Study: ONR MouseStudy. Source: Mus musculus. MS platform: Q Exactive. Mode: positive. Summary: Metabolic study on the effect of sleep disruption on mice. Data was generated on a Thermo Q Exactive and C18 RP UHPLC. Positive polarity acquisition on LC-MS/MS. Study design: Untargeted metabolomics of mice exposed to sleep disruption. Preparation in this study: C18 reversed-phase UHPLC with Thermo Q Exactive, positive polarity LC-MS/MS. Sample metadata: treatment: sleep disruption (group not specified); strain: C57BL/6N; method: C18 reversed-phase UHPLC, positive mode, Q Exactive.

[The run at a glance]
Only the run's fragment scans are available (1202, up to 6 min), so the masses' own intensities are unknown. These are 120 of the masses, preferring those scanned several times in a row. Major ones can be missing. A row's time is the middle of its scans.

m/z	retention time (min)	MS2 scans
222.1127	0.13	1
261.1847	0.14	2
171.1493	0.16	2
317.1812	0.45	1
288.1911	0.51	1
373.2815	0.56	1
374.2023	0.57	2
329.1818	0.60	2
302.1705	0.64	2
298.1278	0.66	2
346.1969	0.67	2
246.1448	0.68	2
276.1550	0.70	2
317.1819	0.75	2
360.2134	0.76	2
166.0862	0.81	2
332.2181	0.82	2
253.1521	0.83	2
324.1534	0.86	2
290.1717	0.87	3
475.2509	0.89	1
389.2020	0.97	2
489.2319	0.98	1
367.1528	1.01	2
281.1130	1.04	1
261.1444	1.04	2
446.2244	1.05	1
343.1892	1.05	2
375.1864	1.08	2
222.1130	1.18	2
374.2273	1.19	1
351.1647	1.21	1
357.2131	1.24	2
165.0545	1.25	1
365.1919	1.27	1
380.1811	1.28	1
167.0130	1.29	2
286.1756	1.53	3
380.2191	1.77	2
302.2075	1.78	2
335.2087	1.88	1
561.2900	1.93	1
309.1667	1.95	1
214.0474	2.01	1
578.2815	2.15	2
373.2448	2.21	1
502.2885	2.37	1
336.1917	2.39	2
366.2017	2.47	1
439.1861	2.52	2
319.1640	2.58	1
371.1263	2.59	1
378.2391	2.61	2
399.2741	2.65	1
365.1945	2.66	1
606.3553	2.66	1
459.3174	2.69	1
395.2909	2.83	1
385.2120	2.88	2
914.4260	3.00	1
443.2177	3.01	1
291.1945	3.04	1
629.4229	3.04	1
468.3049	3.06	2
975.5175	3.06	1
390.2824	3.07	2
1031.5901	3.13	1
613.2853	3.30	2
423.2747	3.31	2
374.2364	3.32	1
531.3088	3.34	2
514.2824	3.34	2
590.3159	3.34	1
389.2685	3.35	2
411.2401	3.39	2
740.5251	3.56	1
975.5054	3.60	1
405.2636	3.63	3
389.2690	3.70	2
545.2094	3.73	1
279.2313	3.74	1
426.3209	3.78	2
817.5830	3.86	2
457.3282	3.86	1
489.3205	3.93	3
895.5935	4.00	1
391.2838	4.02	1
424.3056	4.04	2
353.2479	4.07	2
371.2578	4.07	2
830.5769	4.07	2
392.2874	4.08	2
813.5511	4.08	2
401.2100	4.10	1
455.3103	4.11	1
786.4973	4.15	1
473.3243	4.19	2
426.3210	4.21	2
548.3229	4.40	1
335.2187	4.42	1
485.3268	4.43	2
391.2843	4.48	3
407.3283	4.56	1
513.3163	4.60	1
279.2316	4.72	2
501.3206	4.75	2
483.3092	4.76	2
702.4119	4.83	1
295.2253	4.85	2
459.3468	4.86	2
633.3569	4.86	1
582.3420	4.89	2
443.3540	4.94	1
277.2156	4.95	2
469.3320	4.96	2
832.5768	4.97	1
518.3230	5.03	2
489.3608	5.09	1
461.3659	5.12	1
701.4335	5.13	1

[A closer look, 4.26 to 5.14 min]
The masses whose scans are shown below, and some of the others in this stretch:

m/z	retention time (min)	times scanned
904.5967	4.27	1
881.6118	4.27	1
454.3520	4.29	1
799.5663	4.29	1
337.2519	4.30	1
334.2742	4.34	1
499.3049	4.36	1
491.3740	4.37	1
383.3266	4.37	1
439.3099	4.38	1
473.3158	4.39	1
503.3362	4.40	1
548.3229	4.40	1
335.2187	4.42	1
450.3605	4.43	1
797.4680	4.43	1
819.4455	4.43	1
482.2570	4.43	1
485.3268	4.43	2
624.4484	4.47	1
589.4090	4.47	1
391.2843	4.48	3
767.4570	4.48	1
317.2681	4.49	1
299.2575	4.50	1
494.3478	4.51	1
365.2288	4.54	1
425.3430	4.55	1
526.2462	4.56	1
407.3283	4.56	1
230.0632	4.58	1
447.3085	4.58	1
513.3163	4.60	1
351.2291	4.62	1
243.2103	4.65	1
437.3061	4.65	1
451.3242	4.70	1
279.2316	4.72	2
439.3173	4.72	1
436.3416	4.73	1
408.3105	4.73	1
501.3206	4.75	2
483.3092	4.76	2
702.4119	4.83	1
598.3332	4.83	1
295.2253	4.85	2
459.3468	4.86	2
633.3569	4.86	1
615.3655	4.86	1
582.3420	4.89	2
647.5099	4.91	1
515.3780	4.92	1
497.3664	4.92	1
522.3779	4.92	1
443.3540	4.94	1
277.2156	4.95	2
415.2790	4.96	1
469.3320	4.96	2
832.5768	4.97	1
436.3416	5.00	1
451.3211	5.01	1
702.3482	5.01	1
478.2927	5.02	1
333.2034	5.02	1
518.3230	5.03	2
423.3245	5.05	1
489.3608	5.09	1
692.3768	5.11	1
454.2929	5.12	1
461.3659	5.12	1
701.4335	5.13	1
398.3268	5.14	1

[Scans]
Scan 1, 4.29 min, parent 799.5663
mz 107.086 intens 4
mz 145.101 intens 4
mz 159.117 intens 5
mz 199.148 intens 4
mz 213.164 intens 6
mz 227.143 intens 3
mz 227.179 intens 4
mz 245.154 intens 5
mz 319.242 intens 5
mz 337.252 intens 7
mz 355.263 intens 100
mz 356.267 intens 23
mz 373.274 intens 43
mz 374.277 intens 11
Tentative composition C48H79O9+. This ion alone may not settle the call.
Annotated peaks: m/z 373.274 C24H37O3+ | m/z 355.263 C24H35O2+ | m/z 337.252 C24H33O+ | m/z 319.242 C24H31+ | m/z 245.154 C16H21O2+ | m/z 213.164 C16H21+ | m/z 159.117 C12H15+

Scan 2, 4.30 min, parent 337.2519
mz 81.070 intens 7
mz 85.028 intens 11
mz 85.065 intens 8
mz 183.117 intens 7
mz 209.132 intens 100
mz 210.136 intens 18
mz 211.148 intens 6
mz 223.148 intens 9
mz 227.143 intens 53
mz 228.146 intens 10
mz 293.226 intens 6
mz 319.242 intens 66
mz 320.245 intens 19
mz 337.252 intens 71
Tentative composition C24H33O+.
Annotated peaks: m/z 337.252 C24H33O+ precursor | m/z 319.242 C24H31+ (loss of H2O) | m/z 293.226 C22H29+ (loss of C2H4O) | m/z 227.143 C16H19O+ | m/z 223.148 C17H19+ | m/z 211.148 C16H19+ | m/z 209.132 C16H17+ | m/z 183.117 C14H15+ | m/z 85.065 C5H9O+ | m/z 81.070 C6H9+

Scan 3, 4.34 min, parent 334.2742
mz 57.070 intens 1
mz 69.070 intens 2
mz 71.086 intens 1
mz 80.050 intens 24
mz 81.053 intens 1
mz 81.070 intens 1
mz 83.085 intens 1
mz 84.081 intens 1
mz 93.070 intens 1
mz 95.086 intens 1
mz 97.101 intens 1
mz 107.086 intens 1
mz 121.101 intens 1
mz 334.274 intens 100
[M]+ of C21H36NO2; probably 16-pyridin-1-ium-1-ylhexadecanoic acid, O=C(O)CCCCCCCCCCCCCCC[n+]1ccccc1 or a near isomer.
Annotated peaks: m/z 334.274 C21H36NO2+ precursor | m/z 97.101 C7H13+ | m/z 83.085 C6H11+ | m/z 81.070 C6H9+ | m/z 80.050 C5H6N+ | m/z 69.070 C5H9+ | m/z 57.070 C4H9+

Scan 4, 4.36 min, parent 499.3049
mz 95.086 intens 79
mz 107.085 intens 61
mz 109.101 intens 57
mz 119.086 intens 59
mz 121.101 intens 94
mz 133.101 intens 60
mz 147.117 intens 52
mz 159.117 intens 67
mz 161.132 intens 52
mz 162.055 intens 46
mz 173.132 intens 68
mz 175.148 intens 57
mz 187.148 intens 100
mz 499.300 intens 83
Low-mass fragments fit 173.132 C13H17+, 161.132 C12H17+, 159.117 C12H15+, 147.117 C11H15+, 133.101 C10H13+, 121.101 C9H13+, 119.086 C9H11+, 109.101 C8H13+, 107.085 C8H11+, 95.086 C7H11+.

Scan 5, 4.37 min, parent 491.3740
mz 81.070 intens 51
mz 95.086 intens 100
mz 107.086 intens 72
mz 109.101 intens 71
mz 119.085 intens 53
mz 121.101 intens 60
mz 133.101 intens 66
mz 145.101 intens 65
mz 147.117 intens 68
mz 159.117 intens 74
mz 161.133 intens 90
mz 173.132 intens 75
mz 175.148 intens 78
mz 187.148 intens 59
C30H51O5+; most likely C30H50O5 as [M+H]+. No structure assigned. Likely class: Prenol lipids.
Annotated peaks: m/z 187.148 C14H19+ | m/z 175.148 C13H19+ | m/z 173.132 C13H17+ | m/z 161.133 C12H17+ | m/z 159.117 C12H15+ | m/z 147.117 C11H15+ | m/z 145.101 C11H13+ | m/z 133.101 C10H13+ | m/z 121.101 C9H13+ | m/z 119.085 C9H11+ | m/z 109.101 C8H13+ | m/z 107.086 C8H11+ | m/z 95.086 C7H11+ | m/z 81.070 C6H9+

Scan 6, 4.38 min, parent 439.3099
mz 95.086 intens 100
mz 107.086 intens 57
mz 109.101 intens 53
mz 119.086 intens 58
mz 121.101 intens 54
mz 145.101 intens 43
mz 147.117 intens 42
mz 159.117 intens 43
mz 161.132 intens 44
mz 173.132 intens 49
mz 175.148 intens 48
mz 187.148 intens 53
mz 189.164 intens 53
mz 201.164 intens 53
Low-mass fragments fit 173.132 C13H17+, 161.132 C12H17+, 159.117 C12H15+, 147.117 C11H15+, 145.101 C11H13+, 121.101 C9H13+, 119.086 C9H11+, 109.101 C8H13+, 107.086 C8H11+, 95.086 C7H11+. Candidate ion formulas, none certain: C31H39N2+ 0.23.

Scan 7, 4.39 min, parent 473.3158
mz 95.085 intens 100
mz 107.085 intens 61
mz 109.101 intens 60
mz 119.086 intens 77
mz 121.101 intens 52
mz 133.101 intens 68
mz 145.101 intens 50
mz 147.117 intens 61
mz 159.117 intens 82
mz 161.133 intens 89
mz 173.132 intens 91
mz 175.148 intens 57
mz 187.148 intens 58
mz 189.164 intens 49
Candidate ion formulas, none certain: C31H41N2O2+ 0.58; C29H46O3P+ 0.11. Top candidate: [M+H]+ of C31H40N2O2. Under C31H41N2O2+: fragment formulas: 189.164 C14H21+, 187.148 C14H19+, 175.148 C13H19+, 173.132 C13H17+, 161.133 C12H17+, 159.117 C12H15+, 147.117 C11H15+, 145.101 C11H13+, 133.101 C10H13+, 121.101 C9H13+, 119.086 C9H11+, 109.101 C8H13+, 107.085 C8H11+, 95.085 C7H11+.

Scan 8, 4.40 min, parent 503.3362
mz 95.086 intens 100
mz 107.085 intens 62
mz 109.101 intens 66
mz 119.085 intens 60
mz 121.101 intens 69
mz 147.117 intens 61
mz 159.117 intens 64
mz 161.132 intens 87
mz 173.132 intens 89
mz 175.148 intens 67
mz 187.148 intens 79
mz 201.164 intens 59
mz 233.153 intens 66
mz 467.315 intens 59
Formula C30H46O6, ion [M+H]+. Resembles ilexgeninA (C12C3=CCC4C5(C)CCC(O)C(C)(C(=O)O)C5CCC4(C)C3(C)CCC1(C(=O)O)CCC(C)C2(C)O) but not peak for peak; possibly an isomer. Compound class: Prenol lipids.
Annotated peaks: m/z 467.315 C30H43O4+ (loss of 2 H2O) | m/z 201.164 C15H21+ | m/z 187.148 C14H19+ | m/z 175.148 C13H19+ | m/z 173.132 C13H17+ | m/z 161.132 C12H17+ | m/z 159.117 C12H15+ | m/z 147.117 C11H15+ | m/z 121.101 C9H13+ | m/z 119.085 C9H11+ | m/z 109.101 C8H13+ | m/z 107.085 C8H11+ | m/z 95.086 C7H11+

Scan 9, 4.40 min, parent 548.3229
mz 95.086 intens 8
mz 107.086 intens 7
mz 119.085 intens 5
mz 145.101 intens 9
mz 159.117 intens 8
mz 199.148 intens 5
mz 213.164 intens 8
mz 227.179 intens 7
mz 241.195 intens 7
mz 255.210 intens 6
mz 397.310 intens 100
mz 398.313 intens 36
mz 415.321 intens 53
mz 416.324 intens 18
C27H50NO8S+; most likely C27H46O8S as [M+NH4]+. No structure assigned.

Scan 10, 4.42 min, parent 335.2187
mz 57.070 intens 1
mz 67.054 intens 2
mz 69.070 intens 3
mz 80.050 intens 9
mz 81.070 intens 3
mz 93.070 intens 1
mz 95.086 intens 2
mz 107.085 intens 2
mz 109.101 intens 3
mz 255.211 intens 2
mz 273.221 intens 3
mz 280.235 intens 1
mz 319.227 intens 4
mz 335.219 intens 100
Tentative composition C18H32NaO4+. A better scan would help confirm this.
Annotated peaks: m/z 335.219 C18H32NaO4+ precursor | m/z 109.101 C8H13+ | m/z 107.085 C8H11+ | m/z 95.086 C7H11+ | m/z 93.070 C7H9+ | m/z 81.070 C6H9+ | m/z 69.070 C5H9+ | m/z 67.054 C5H7+ | m/z 57.070 C4H9+

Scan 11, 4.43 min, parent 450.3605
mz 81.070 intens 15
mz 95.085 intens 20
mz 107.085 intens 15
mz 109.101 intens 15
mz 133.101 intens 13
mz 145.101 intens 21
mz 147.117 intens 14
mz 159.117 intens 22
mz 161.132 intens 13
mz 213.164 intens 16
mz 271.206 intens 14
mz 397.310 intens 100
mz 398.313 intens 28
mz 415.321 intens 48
C27H48NO4+; most likely C27H44O4 as [M+NH4]+. No structure assigned. Likely class: Steroids and steroid derivatives.
Annotated peaks: m/z 415.321 C27H43O3+ (loss of H2O + NH3) | m/z 397.310 C27H41O2+ (loss of 2 H2O + NH3) | m/z 213.164 C16H21+ | m/z 161.132 C12H17+ | m/z 159.117 C12H15+ | m/z 147.117 C11H15+ | m/z 145.101 C11H13+ | m/z 133.101 C10H13+ | m/z 109.101 C8H13+ | m/z 107.085 C8H11+ | m/z 95.085 C7H11+ | m/z 81.070 C6H9+
Candidates for C27H44O4 [M+NH4]+, with the chance of each: 0.17 3beta,7alpha-Dihydroxy-5-cholestenoate, CC(CCCC(C)C1CCC2C3C(O)C=C4CC(O)CCC4(C)C3CCC12C)C(=O)O | 0.03 CC(CCCC(C)C1CCC2C3=CCC4CC(O)CCC4(C)C3CC(O)C21C)C(=O)O (in silico) | 0.80 other

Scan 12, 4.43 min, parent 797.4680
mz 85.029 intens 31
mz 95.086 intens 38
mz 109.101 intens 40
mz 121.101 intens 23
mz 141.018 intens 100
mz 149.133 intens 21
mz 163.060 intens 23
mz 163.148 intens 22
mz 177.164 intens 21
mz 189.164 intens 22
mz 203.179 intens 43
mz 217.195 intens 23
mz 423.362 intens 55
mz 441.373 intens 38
[M+H]+ of C42H68O14; a weak lead is Soyasaponin III, CC1(C)CC(O)C2(C)CCC3(C)C(=CCC4C5(C)CCC(OC6OC(C(=O)O)C(O)C(O)C6OC6OC(CO)C(O)C(O)C6O)C(C)(CO)C5CCC43C)C2C1 or something close to it.
Annotated peaks: m/z 441.373 C30H49O2+ | m/z 423.362 C30H47O+ | m/z 217.195 C16H25+ | m/z 203.179 C15H23+ | m/z 189.164 C14H21+ | m/z 177.164 C13H21+ | m/z 163.148 C12H19+ | m/z 163.060 C6H11O5+ | m/z 149.133 C11H17+ | m/z 141.018 C6H5O4+ | m/z 121.101 C9H13+ | m/z 109.101 C8H13+ | m/z 95.086 C7H11+ | m/z 85.029 C4H5O2+
Candidates for C42H68O14 [M+H]+, with the chance of each: 0.29 Soyasaponin III, CC1(C)CC(O)C2(C)CCC3(C)C(=CCC4C5(C)CCC(OC6OC(C(=O)O)C(O)C(O)C6OC6OC(CO)C(O)C(O)C6O)C(C)(CO)C5CCC43C)C2C1 | 0.71 other

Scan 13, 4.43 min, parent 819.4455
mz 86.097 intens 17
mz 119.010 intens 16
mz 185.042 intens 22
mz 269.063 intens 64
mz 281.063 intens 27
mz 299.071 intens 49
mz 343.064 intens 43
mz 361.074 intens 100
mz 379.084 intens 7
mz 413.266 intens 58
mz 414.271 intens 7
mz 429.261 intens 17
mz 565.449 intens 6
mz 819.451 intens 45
Appears at about the same time as scan 12, and the two masses fit one molecule, C42H68O14, as [M+H]+ there and [M+Na]+ here. Without that clue: Low-mass fragments fit 86.097 C5H12N+.

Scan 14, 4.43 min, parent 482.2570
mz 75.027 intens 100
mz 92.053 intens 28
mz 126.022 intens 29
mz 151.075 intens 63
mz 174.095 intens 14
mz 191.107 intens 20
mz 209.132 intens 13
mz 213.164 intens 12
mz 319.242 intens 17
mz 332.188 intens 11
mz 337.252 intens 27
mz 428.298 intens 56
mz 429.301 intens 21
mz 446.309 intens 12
C25H40NO6S+; most likely C25H39NO6S as [M+H]+. No structure assigned.
Annotated peaks: m/z 337.252 C24H33O+ | m/z 332.188 C16H30NO4S+ | m/z 319.242 C24H31+ | m/z 213.164 C16H21+ | m/z 209.132 C16H17+ | m/z 191.107 C12H15O2+ | m/z 174.095 C8H16NOS+ | m/z 151.075 C9H11O2+ | m/z 126.022 C2H8NO3S+ | m/z 92.053 C3H10NS+ | m/z 75.027 C3H7S+
Candidates for C25H39NO6S [M+H]+, with the chance of each: 0.15 CC(=CCCC1(C)CCc2cc(O)c(C)c(C)c2O1)CCCC(C)C(=O)NCCS(=O)(=O)O (in silico) | 0.85 other

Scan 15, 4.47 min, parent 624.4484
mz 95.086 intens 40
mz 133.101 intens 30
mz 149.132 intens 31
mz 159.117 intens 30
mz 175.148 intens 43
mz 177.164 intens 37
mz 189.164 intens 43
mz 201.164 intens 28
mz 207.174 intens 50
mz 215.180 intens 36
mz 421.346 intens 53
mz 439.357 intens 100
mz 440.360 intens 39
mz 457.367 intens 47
C35H62NO8+; most likely C35H58O8 as [M+NH4]+. No structure assigned. Likely class: Prenol lipids.
Annotated peaks: m/z 457.367 C30H49O3+ | m/z 215.180 C16H23+ | m/z 207.174 C14H23O+ | m/z 201.164 C15H21+ | m/z 189.164 C14H21+ | m/z 177.164 C13H21+ | m/z 175.148 C13H19+ | m/z 159.117 C12H15+ | m/z 149.132 C11H17+ | m/z 133.101 C10H13+ | m/z 95.086 C7H11+
Candidates for C35H58O8 [M+NH4]+, with the chance of each: 0.13 CC1(C)CC2C3=CCC4C5(C)CCC(O)C(C)(CO)C5CCC4(C)C3(C)CCC2(C)C(OC2OCC(O)C(O)C2O)C1O | 0.05 CC1(C)CC2C3=CCC4C5(C)CCC(O)C(C)(CO)C5CCC4(C)C3(C)CCC2(C)C(O)C1OC1OCC(O)C(O)C1O | 0.82 other

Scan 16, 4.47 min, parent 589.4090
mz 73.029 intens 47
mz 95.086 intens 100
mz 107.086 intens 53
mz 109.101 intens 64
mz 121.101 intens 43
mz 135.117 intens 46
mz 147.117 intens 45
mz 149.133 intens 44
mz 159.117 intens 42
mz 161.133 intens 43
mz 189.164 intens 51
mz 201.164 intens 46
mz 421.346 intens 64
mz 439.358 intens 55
Comes out with scan 15, and the two masses fit one molecule, C35H58O8, as [M+NH4]+ there and [M+H-H2O]+ here. So this ion is probably C35H57O7+.
Annotated peaks: m/z 439.358 C30H47O2+ | m/z 421.346 C30H45O+ | m/z 201.164 C15H21+ | m/z 189.164 C14H21+ | m/z 161.133 C12H17+ | m/z 159.117 C12H15+ | m/z 149.133 C11H17+ | m/z 147.117 C11H15+ | m/z 135.117 C10H15+ | m/z 121.101 C9H13+ | m/z 109.101 C8H13+ | m/z 107.086 C8H11+ | m/z 95.086 C7H11+ | m/z 73.029 C3H5O2+

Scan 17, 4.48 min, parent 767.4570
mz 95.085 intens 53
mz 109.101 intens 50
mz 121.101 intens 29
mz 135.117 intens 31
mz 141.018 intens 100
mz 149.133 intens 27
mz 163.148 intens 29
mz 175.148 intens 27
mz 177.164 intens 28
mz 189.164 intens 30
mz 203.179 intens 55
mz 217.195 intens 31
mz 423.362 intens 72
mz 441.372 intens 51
[M+H]+ of C41H66O13; probably Soyasaponin IV, CC1(C)CC(O)C2(C)CCC3(C)C(=CCC4C5(C)CCC(OC6OC(C(=O)O)C(O)C(O)C6OC6OCC(O)C(O)C6O)C(C)(CO)C5CCC43C)C2C1 or a near isomer. Likely class: Prenol lipids.
Annotated peaks: m/z 441.372 C30H49O2+ | m/z 423.362 C30H47O+ | m/z 217.195 C16H25+ | m/z 203.179 C15H23+ | m/z 189.164 C14H21+ | m/z 177.164 C13H21+ | m/z 175.148 C13H19+ | m/z 163.148 C12H19+ | m/z 149.133 C11H17+ | m/z 141.018 C6H5O4+ | m/z 135.117 C10H15+ | m/z 121.101 C9H13+ | m/z 109.101 C8H13+ | m/z 95.085 C7H11+
Candidates for C41H66O13 [M+H]+, with the chance of each: 0.18 Soyasaponin IV, CC1(C)CC(O)C2(C)CCC3(C)C(=CCC4C5(C)CCC(OC6OC(C(=O)O)C(O)C(O)C6OC6OCC(O)C(O)C6O)C(C)(CO)C5CCC43C)C2C1 | 0.82 other

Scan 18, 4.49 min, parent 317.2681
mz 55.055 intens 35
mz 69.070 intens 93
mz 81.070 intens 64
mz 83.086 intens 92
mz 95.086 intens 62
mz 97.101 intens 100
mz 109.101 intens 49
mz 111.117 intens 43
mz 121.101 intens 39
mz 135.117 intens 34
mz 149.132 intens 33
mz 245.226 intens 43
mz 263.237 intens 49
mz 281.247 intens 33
[M+H]+ of C18H36O4; probably 9,10-Dihydroxystearic acid, CCCCCCCCC(O)C(O)CCCCCCCC(=O)O or a near isomer. Likely class: Fatty Acyls.
Annotated peaks: m/z 281.247 C18H33O2+ (loss of 2 H2O) | m/z 263.237 C18H31O+ (loss of 3 H2O) | m/z 245.226 C18H29+ | m/z 149.132 C11H17+ | m/z 135.117 C10H15+ | m/z 121.101 C9H13+ | m/z 111.117 C8H15+ | m/z 109.101 C8H13+ | m/z 97.101 C7H13+ | m/z 95.086 C7H11+ | m/z 83.086 C6H11+ | m/z 81.070 C6H9+ | m/z 69.070 C5H9+ | m/z 55.055 C4H7+

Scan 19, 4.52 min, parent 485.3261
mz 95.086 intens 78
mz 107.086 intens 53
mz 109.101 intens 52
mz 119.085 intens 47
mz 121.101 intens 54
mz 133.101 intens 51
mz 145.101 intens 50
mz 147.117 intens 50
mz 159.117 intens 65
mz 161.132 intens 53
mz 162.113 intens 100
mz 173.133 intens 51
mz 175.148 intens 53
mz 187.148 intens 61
Appears at about the same time as scan 8, and together they fit one molecule, C30H46O6, as [M+H]+ there and [M+H-H2O]+ here. The ion is then C30H45O5+.
Annotated peaks: m/z 187.148 C14H19+ | m/z 175.148 C13H19+ | m/z 173.133 C13H17+ | m/z 161.132 C12H17+ | m/z 159.117 C12H15+ | m/z 147.117 C11H15+ | m/z 145.101 C11H13+ | m/z 133.101 C10H13+ | m/z 121.101 C9H13+ | m/z 119.085 C9H11+ | m/z 109.101 C8H13+ | m/z 107.086 C8H11+ | m/z 95.086 C7H11+

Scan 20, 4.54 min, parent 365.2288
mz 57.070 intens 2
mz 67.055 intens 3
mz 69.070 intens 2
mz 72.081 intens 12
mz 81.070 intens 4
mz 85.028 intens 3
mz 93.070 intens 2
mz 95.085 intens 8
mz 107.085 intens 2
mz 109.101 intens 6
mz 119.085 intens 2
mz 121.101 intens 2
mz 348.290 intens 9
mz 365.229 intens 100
Low-mass fragments fit 121.101 C9H13+, 119.085 C9H11+, 109.101 C8H13+, 107.085 C8H11+, 95.085 C7H11+, 93.070 C7H9+, 85.028 C4H5O2+, 81.070 C6H9+, 72.081 C4H10N+, 69.070 C5H9+, 67.055 C5H7+, 57.070 C4H9+.

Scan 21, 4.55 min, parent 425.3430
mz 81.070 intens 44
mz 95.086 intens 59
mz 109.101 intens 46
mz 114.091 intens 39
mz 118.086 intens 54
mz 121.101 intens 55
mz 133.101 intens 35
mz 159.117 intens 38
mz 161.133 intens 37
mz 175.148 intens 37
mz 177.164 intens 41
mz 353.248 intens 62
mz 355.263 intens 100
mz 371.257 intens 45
Low-mass fragments fit 161.133 C12H17+, 159.117 C12H15+, 133.101 C10H13+, 121.101 C9H13+, 118.086 C5H12NO2+, 109.101 C8H13+, 95.086 C7H11+, 81.070 C6H9+.

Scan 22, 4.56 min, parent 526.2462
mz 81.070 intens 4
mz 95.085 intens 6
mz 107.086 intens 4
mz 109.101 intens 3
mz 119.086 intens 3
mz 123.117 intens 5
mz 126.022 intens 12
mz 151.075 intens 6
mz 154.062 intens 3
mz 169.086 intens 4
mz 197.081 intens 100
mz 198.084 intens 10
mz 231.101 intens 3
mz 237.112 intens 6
Tentative composition C26H40NO8S+. A better scan would help confirm this.
Annotated peaks: m/z 237.112 C13H17O4+ | m/z 197.081 C10H13O4+ | m/z 169.086 C9H13O3+ | m/z 151.075 C9H11O2+ | m/z 126.022 C2H8NO3S+ | m/z 123.117 C9H15+ | m/z 107.086 C8H11+ | m/z 95.085 C7H11+ | m/z 81.070 C6H9+
Candidates for C26H39NO8S [M+H]+, with the chance of each: 0.10 COc1c(O)c(C)c(CC=C(C)CCC=C(C)CCC=C(C)C(=O)NCCS(=O)(=O)O)c(O)c1OC (in silico) | 0.90 other

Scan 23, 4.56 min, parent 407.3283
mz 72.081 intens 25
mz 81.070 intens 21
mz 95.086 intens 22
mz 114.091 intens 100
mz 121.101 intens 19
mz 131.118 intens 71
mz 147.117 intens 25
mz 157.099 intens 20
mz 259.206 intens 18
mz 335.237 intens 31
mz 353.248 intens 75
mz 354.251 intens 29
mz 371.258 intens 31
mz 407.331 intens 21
Tentative composition C24H43N2O3+. A better scan would help confirm this.
Annotated peaks: m/z 407.331 C24H43N2O3+ precursor | m/z 259.206 C18H27O+ | m/z 147.117 C11H15+ | m/z 131.118 C6H15N2O+ | m/z 121.101 C9H13+ | m/z 114.091 C6H12NO+ | m/z 95.086 C7H11+ | m/z 81.070 C6H9+ | m/z 72.081 C4H10N+

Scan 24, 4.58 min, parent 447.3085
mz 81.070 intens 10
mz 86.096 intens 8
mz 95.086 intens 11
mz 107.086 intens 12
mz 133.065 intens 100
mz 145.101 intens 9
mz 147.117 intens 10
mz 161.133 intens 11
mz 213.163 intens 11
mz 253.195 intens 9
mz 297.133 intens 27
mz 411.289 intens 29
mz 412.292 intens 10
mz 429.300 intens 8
Ion formula C25H44NaO5+; adduct and structure open. This ion alone may not settle the call.
Annotated peaks: m/z 213.163 C16H21+ | m/z 161.133 C12H17+ | m/z 147.117 C11H15+ | m/z 145.101 C11H13+ | m/z 133.065 C9H9O+ | m/z 107.086 C8H11+ | m/z 95.086 C7H11+ | m/z 81.070 C6H9+

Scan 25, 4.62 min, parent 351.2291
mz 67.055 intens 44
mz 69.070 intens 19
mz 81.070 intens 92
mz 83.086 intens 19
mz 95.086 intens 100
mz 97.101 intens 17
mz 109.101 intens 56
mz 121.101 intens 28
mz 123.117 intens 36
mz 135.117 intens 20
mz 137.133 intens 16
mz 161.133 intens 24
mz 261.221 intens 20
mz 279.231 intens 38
Ion formula C24H31O2+; adduct and structure open. Possibly formed in the source.
Annotated peaks: m/z 161.133 C12H17+ | m/z 137.133 C10H17+ | m/z 135.117 C10H15+ | m/z 123.117 C9H15+ | m/z 121.101 C9H13+ | m/z 109.101 C8H13+ | m/z 97.101 C7H13+ | m/z 95.086 C7H11+ | m/z 83.086 C6H11+ | m/z 81.070 C6H9+ | m/z 69.070 C5H9+ | m/z 67.055 C5H7+

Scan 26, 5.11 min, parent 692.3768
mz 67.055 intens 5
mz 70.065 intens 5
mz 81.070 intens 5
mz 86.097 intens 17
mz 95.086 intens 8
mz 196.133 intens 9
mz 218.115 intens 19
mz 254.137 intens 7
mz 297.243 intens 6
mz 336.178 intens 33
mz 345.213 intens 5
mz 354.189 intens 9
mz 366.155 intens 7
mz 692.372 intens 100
Tentative composition C33H55N3NaO11+. A better scan would help confirm this.
Annotated peaks: m/z 692.372 C33H55N3NaO11+ precursor | m/z 345.213 C18H30N2NaO3+ | m/z 297.243 C18H33O3+ | m/z 196.133 C11H18NO2+ | m/z 95.086 C7H11+ | m/z 86.097 C5H12N+ | m/z 81.070 C6H9+ | m/z 70.065 C4H8N+ | m/z 67.055 C5H7+
Candidates for C33H55N3O11 [M+Na]+, with the chance of each: 0.07 CC(C)C1OC(=O)C(C(C)C)N(C)C(=O)C(C(C)C)OC(=O)C(C(C)C(=O)O)N(C)C(=O)C(C(C)C)OC(=O)C(C(C)C)N(C)C1=O (in silico) | 0.04 CC(C)C1OC(=O)C(C(C)C)N(C)C(=O)C(C(C)C)OC(=O)C(C(C)C)N(C)C(=O)C(C(C)C(=O)O)OC(=O)C(C(C)C)N(C)C1=O (in silico) | 0.89 other

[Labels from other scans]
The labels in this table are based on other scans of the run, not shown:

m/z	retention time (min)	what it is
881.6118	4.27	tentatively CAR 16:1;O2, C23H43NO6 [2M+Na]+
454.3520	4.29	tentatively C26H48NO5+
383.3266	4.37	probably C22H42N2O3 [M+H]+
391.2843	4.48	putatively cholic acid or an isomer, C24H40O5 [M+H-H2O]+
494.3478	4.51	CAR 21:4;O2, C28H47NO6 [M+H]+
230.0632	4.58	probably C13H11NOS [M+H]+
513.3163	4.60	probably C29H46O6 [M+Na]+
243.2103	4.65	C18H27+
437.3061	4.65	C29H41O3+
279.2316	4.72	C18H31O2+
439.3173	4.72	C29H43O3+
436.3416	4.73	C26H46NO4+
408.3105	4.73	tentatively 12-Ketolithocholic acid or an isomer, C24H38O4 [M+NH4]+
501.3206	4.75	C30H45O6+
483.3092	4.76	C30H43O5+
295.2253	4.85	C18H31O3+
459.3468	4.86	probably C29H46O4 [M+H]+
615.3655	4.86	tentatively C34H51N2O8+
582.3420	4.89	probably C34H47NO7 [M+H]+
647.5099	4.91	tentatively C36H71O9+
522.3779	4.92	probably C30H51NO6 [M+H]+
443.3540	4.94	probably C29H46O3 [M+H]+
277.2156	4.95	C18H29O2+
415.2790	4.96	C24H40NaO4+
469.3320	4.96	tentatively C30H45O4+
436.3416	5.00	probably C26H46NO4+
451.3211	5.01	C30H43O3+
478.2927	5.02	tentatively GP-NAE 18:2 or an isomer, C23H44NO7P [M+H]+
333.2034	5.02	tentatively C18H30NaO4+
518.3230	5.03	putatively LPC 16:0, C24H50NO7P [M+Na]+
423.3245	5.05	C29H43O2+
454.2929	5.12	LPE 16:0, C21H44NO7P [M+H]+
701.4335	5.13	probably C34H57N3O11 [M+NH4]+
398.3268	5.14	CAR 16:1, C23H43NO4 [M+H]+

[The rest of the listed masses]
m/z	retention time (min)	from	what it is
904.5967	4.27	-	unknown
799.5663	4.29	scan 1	tentatively C48H79O9+
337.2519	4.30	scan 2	tentatively C24H33O+
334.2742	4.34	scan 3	likely 16-pyridin-1-ium-1-ylhexadecanoic acid or an isomer, C21H36NO2 [M]+
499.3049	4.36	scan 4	unknown
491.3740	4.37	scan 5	probably C30H50O5 [M+H]+
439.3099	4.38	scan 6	unknown
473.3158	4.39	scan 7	unknown
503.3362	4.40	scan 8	tentatively ilexgeninA or an isomer, C30H46O6 [M+H]+
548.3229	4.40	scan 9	probably C27H46O8S [M+NH4]+
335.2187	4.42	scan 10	tentatively C18H32NaO4+
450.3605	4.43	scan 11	probably C27H44O4 [M+NH4]+
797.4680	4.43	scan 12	tentatively Soyasaponin III or an isomer, C42H68O14 [M+H]+
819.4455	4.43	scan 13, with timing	probably [M+Na]+ of the molecule that gives 797.4680 (tentatively Soyasaponin III or an isomer)
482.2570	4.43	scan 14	probably C25H39NO6S [M+H]+
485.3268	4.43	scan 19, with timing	probably [M+H-H2O]+ of the molecule that gives 503.3362 (tentatively ilexgeninA or an isomer)
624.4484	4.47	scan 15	probably C35H58O8 [M+NH4]+
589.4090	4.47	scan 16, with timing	probably [M+H-H2O]+ of the molecule that gives 624.4484 (C35H58O8)
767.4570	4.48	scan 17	likely Soyasaponin IV or an isomer, C41H66O13 [M+H]+
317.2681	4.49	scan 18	likely 9,10-Dihydroxystearic acid or an isomer, C18H36O4 [M+H]+
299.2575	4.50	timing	probably [M+H-H2O]+ of the molecule that gives 317.2681 (likely 9,10-Dihydroxystearic acid or an isomer)
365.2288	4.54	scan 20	unknown
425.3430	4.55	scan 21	unknown
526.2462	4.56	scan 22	tentatively C26H40NO8S+
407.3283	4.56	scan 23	tentatively C24H43N2O3+
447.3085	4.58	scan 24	probably C25H44NaO5+
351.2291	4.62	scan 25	probably C24H31O2+
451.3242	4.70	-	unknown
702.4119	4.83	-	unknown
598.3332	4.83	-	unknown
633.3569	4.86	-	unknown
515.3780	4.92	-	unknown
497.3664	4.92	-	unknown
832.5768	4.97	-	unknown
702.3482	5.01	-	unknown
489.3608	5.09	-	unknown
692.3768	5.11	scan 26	tentatively C33H55N3NaO11+
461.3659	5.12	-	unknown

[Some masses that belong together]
- At 4.40 min, 2 masses probably come from one molecule, tentatively ilexgeninA or an isomer (C30H46O6): 503.3362 [M+H]+ and 485.3268 [M+H-H2O]+.
- At 4.43 min, 2 masses probably come from one molecule, tentatively Soyasaponin III or an isomer (C42H68O14): 797.4680 [M+H]+ and 819.4455 [M+Na]+.
- At 4.47 min, 2 masses probably come from one molecule, C35H58O8: 624.4484 [M+NH4]+ and 589.4090 [M+H-H2O]+.
- At 4.49 min, 2 masses probably come from one molecule, likely 9,10-Dihydroxystearic acid or an isomer (C18H36O4): 317.2681 [M+H]+ and 299.2575 [M+H-H2O]+.